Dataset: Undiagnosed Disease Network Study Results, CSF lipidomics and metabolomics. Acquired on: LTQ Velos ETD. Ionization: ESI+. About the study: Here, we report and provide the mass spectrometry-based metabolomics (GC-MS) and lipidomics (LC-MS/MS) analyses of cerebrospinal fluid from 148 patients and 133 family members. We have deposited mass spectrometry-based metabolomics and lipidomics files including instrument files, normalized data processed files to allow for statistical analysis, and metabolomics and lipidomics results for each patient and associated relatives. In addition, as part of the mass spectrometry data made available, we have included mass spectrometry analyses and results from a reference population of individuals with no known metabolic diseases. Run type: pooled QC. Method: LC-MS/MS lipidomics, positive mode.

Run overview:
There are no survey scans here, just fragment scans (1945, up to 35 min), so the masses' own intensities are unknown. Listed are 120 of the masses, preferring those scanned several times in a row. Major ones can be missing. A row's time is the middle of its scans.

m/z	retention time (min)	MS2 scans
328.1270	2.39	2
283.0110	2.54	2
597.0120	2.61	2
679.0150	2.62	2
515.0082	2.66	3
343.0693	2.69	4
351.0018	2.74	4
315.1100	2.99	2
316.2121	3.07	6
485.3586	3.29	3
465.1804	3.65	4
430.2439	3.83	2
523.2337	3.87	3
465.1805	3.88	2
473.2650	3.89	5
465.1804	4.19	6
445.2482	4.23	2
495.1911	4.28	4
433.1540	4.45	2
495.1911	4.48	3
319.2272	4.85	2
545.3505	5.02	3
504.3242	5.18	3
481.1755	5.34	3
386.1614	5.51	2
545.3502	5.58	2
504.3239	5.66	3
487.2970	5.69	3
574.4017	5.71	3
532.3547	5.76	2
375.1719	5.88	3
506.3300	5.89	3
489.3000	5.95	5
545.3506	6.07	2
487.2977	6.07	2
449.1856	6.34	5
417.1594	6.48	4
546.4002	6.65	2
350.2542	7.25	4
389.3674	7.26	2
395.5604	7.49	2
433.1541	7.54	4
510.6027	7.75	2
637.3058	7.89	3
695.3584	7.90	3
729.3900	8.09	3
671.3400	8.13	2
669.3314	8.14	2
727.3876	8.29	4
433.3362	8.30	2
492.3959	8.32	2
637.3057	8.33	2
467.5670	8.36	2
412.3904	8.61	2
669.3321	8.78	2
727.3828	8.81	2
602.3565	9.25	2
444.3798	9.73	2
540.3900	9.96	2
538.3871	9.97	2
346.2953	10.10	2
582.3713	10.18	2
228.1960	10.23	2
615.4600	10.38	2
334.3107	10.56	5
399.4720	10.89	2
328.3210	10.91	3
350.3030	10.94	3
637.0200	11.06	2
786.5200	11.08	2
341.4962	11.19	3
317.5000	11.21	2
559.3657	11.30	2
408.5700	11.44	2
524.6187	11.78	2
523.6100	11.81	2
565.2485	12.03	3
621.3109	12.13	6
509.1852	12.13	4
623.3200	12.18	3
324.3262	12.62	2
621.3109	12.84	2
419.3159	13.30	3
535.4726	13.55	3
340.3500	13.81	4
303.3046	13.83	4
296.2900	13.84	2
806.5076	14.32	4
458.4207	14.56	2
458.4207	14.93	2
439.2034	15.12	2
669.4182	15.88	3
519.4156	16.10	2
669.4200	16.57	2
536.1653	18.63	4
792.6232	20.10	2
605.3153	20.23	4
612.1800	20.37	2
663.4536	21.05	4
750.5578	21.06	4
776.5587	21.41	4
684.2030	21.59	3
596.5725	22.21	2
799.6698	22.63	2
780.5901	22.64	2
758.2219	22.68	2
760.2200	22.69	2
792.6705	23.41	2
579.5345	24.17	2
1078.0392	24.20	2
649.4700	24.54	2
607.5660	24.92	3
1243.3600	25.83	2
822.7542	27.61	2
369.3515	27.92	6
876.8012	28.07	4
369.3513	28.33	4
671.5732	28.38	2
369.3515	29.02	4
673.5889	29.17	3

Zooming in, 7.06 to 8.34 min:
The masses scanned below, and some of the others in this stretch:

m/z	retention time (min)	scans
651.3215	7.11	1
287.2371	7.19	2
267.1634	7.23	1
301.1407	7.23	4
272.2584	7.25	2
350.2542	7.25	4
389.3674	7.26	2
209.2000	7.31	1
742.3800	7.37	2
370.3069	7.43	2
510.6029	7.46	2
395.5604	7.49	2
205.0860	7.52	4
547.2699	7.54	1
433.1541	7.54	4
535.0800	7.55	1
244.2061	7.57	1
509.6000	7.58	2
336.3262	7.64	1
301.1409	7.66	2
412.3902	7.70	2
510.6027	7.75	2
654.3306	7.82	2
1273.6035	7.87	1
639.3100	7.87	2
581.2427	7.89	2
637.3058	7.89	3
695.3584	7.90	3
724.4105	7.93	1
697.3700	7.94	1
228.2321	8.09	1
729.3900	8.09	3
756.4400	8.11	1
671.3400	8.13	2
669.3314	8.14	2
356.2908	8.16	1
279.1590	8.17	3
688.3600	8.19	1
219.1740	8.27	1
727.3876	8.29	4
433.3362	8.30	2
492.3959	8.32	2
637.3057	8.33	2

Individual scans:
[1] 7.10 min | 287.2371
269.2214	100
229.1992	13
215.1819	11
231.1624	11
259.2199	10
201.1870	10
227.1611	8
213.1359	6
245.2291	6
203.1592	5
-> Ion formula probably C20H31O+. This scan alone may not settle the call. Some main peaks are unassigned, so the spectrum may be mixed.

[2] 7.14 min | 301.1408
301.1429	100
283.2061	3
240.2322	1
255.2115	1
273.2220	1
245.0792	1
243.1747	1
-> The ion is C16H22NaO4+. Another ion of the same compound would help confirm this.

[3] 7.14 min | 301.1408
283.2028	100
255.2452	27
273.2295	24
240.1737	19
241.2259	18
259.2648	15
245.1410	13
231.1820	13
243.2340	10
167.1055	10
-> The ion is C16H22NaO4+. Another ion of the same compound would help confirm this.

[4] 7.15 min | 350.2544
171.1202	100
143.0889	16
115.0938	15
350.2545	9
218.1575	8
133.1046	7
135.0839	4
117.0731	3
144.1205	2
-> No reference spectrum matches. Ranked ion formulas (unconfirmed): C18H40NOS2+, score 0.13.

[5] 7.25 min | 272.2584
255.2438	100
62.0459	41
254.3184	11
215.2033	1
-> The ion is C16H34NO2+. Some main peaks are unassigned, so the spectrum may be mixed.

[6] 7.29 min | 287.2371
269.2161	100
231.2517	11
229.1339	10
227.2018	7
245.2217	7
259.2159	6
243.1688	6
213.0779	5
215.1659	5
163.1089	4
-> Ion formula probably C20H31O+. This scan alone may not settle the call. Some main peaks are unassigned, so the spectrum may be mixed.

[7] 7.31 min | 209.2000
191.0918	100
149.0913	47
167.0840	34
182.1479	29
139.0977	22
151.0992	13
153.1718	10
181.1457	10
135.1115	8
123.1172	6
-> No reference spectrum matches. No confident formula. Low-mass fragments fit 123.1172 C9H15+.

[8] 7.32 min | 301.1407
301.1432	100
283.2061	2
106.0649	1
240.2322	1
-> The ion is C16H22NaO4+. Another ion of the same compound would help confirm this.

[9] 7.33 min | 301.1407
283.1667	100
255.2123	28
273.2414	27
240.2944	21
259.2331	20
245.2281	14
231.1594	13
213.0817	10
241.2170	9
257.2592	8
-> The ion is C16H22NaO4+. Another ion of the same compound would help confirm this.

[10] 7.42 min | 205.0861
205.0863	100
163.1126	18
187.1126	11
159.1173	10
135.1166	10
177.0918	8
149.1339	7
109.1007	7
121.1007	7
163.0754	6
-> Ion formula probably C12H13O3+. This scan alone may not settle the call.

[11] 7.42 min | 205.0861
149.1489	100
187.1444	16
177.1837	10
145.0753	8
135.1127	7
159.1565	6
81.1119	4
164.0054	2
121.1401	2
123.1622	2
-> Ion formula probably C12H13O3+. This scan alone may not settle the call. Some main peaks are unassigned, so the spectrum may be mixed.

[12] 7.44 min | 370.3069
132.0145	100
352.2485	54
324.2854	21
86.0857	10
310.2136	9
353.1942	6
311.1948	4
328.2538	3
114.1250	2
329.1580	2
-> The ion is C20H40N3O3+. This scan alone may not settle the call. Some main peaks are unassigned, so the spectrum may be mixed.

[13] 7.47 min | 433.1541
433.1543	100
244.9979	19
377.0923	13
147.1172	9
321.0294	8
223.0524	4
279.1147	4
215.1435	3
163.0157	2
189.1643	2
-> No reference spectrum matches. Ranked ion formulas (unconfirmed): C19H31O7P2+, score 0.44; C24H27NaO4P+, score 0.13. Precursor loses C4H8 to 377.0923. Low-mass fragments fit 147.1172 C11H15+.

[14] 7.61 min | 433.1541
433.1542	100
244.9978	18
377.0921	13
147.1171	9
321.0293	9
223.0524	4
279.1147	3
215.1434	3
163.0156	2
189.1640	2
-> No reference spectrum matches. Ranked ion formulas (unconfirmed): C19H31O7P2+, score 0.40; C24H27NaO4P+, score 0.12. Precursor loses C4H8 to 377.0921. Low-mass fragments fit 147.1171 C11H15+.

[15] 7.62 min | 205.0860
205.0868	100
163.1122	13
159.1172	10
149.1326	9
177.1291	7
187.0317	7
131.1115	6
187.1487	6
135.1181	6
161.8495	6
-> Ion formula probably C12H13O3+. This scan alone may not settle the call.

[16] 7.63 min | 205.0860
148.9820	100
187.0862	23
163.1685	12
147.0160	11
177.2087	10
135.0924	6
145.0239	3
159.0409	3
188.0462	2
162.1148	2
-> Ion formula probably C12H13O3+. This scan alone may not settle the call. Some main peaks are unassigned, so the spectrum may be mixed.

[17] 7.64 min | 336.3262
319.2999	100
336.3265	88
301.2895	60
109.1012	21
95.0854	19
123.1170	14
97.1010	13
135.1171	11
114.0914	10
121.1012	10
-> The ion is C22H42NO+.
Assigned peaks:
- m/z 336.3265 C22H42NO+ precursor
- m/z 319.2999 C22H39O+ loss of NH3
- m/z 301.2895 C22H37+ loss of H2O + NH3
- m/z 135.1171 C10H15+
- m/z 123.1170 C9H15+
- m/z 121.1012 C9H13+
- m/z 114.0914 C6H12NO+
- m/z 109.1012 C8H13+
- m/z 97.1010 C7H13+
- m/z 95.0854 C7H11+

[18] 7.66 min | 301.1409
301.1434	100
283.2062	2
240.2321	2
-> The ion is C16H22NaO4+. Another ion of the same compound would help confirm this.

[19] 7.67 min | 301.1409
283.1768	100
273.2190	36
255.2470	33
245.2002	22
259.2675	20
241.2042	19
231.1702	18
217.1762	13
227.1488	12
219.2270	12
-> Ion formula probably C16H22NaO4+. This scan alone may not settle the call.

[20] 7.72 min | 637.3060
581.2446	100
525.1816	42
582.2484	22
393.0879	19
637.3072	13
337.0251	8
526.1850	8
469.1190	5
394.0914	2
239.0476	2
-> Ion formula probably C33H51O8P2+.
Assigned peaks:
- m/z 637.3072 C33H51O8P2+ precursor
- m/z 581.2446 C29H43O8P2+ loss of C4H8
- m/z 525.1816 C25H35O8P2+
- m/z 469.1190 C21H27O8P2+
- m/z 393.0879 C15H23O8P2+
- m/z 337.0251 C11H15O8P2+
Ranked candidates for C33H50O8P2 [M+H]+:
- CC(C)(C)c1ccc(OP2(=O)OCC3(CO2)COP(=O)(Oc2ccc(C(C)(C)C)cc2C(C)(C)C)OC3)c(C(C)(C)C)c1, p=0.47
- other, p=0.53

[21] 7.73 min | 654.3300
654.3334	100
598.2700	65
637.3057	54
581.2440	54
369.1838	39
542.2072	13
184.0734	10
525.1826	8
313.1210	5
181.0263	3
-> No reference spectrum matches. No confident formula.

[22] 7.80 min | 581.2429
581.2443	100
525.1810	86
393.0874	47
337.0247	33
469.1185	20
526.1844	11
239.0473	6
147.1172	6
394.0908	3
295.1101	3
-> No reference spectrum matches. Ranked ion formulas (unconfirmed): C30H37N4O6S+, score 0.09. Precursor loses C4H8 to 525.1810. Low-mass fragments fit 147.1172 C11H15+.

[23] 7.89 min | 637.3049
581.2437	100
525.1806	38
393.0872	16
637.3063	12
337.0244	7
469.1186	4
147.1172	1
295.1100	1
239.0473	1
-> Ion formula probably C33H51O8P2+. Another ion of the same compound would help confirm this.
Assigned peaks:
- m/z 637.3063 C33H51O8P2+ precursor
- m/z 581.2437 C29H43O8P2+ loss of C4H8
- m/z 525.1806 C25H35O8P2+
- m/z 469.1186 C21H27O8P2+
- m/z 393.0872 C15H23O8P2+
- m/z 337.0244 C11H15O8P2+

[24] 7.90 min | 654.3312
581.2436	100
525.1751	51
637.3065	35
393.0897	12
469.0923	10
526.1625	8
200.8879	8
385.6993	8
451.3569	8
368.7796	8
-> Ion C33H54NO8P2+, likely [M+NH4]+ of C33H50O8P2; structure open. This scan alone may not settle the call.
Assigned peaks:
- m/z 637.3065 C33H51O8P2+ loss of NH3
- m/z 581.2436 C29H43O8P2+ loss of C4H11N
- m/z 451.3569 C31H47O2+
- m/z 393.0897 C18H21NO5P2+•
Ranked candidates for C33H50O8P2 [M+NH4]+:
- CC(C)(C)c1ccc(OP2(=O)OCC3(CO2)COP(=O)(Oc2ccc(C(C)(C)C)cc2C(C)(C)C)OC3)c(C(C)(C)C)c1, p=0.28
- other, p=0.72

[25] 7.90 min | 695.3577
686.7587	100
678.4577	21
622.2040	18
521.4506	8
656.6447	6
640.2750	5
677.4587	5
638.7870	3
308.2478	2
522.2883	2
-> Ion formula probably C35H57N2O8P2+. Another ion of the same compound would help confirm this. Some main peaks are unassigned, so the spectrum may be mixed.

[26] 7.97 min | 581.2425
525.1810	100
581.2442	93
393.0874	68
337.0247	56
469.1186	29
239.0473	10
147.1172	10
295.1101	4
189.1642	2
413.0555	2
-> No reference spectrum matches. Ranked ion formulas (unconfirmed): C29H43O8P2+, score 0.24. Precursor loses C4H8 to 525.1810. Low-mass fragments fit 147.1172 C11H15+.

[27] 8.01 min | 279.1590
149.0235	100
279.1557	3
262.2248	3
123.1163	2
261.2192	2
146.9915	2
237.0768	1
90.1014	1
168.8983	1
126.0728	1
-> [M+H]+ of C16H22O4; a weak lead is Dibutyl phthalate, CCCCOC(=O)c1ccccc1C(=O)OCCCC or something close to it. Class: Benzene and substituted derivatives.
Assigned peaks:
- m/z 149.0235 C8H5O3+

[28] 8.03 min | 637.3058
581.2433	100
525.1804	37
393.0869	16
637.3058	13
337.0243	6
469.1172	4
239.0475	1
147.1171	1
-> Elutes with scan 24, and the two masses fit one molecule, C33H50O8P2, as [M+NH4]+ there and [M+H]+ here. That would make the ion C33H51O8P2+.
Assigned peaks:
- m/z 637.3058 C33H51O8P2+ precursor
- m/z 581.2433 C29H43O8P2+ loss of C4H8
- m/z 525.1804 C25H35O8P2+
- m/z 469.1172 C21H27O8P2+
- m/z 393.0869 C15H23O8P2+
- m/z 337.0243 C11H15O8P2+

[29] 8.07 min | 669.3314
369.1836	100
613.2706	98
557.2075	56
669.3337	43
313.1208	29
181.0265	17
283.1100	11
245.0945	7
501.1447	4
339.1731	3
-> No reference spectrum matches. Ranked ion formulas (unconfirmed): C34H55O9P2+, score 0.23. Precursor loses C4H8 to 613.2706.

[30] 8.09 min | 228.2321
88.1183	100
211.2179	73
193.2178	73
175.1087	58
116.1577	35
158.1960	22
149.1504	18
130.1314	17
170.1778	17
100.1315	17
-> Ion formula probably C14H30NO+. This scan alone may not settle the call.

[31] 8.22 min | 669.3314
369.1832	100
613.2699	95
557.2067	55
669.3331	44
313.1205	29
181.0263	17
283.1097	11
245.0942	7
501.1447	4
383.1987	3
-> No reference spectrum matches. Ranked ion formulas (unconfirmed): C34H55O9P2+, score 0.26. Precursor loses C4H8 to 613.2699.

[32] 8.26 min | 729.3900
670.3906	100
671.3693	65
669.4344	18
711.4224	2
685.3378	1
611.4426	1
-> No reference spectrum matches. No confident formula.

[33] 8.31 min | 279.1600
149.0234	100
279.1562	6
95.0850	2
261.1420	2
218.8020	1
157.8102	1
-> Ion C16H23O4+, likely [M+H]+ of C16H22O4; structure open. This scan alone may not settle the call.
Assigned peaks:
- m/z 279.1562 C16H23O4+ precursor
- m/z 149.0234 C8H5O3+

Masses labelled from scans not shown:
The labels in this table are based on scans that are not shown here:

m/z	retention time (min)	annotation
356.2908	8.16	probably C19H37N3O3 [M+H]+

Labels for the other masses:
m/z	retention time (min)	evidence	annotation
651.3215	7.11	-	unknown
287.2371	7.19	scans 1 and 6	tentatively C20H31O+ (the spectrum may be mixed)
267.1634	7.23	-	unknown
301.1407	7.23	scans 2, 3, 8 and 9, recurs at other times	probably C16H22NaO4+ (perhaps background, or a peak's tail)
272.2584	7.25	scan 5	probably C16H34NO2+ (the spectrum may be mixed)
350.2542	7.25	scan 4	unknown
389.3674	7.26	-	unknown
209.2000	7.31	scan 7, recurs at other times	unknown (perhaps background, or a peak's tail)
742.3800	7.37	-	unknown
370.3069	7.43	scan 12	probably C20H40N3O3+ (the spectrum may be mixed)
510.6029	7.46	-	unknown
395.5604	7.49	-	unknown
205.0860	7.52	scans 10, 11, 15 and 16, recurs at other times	tentatively C12H13O3+ (perhaps background, or a peak's tail)
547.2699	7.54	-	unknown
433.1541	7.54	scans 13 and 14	unknown
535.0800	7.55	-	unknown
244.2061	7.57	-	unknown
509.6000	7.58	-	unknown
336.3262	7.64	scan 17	C22H42NO+
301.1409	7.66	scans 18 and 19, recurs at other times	probably C16H22NaO4+ (perhaps background, or a peak's tail)
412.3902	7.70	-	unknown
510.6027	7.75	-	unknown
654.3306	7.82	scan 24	probably C33H50O8P2 [M+NH4]+
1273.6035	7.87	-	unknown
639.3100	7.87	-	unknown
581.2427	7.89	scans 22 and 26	unknown
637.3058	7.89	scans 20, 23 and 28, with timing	probably [M+H]+ of the molecule that gives 654.3306 (C33H50O8P2)
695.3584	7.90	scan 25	tentatively C35H57N2O8P2+ (the spectrum may be mixed)
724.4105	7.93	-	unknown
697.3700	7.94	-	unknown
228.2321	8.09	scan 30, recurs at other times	tentatively C14H30NO+ (perhaps background, or a peak's tail)
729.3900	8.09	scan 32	unknown
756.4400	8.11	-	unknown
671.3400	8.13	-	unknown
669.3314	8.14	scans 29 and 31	unknown
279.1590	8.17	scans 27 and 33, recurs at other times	tentatively Dibutyl phthalate or an isomer, C16H22O4 [M+H]+, usually a lab contaminant (perhaps background, or a peak's tail)
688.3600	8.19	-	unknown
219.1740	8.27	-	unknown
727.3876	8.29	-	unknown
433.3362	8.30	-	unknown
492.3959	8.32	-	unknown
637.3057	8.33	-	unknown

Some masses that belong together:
- At 7.82 min, 2 masses probably come from one molecule, C33H50O8P2: 654.3306 [M+NH4]+ and 637.3058 [M+H]+.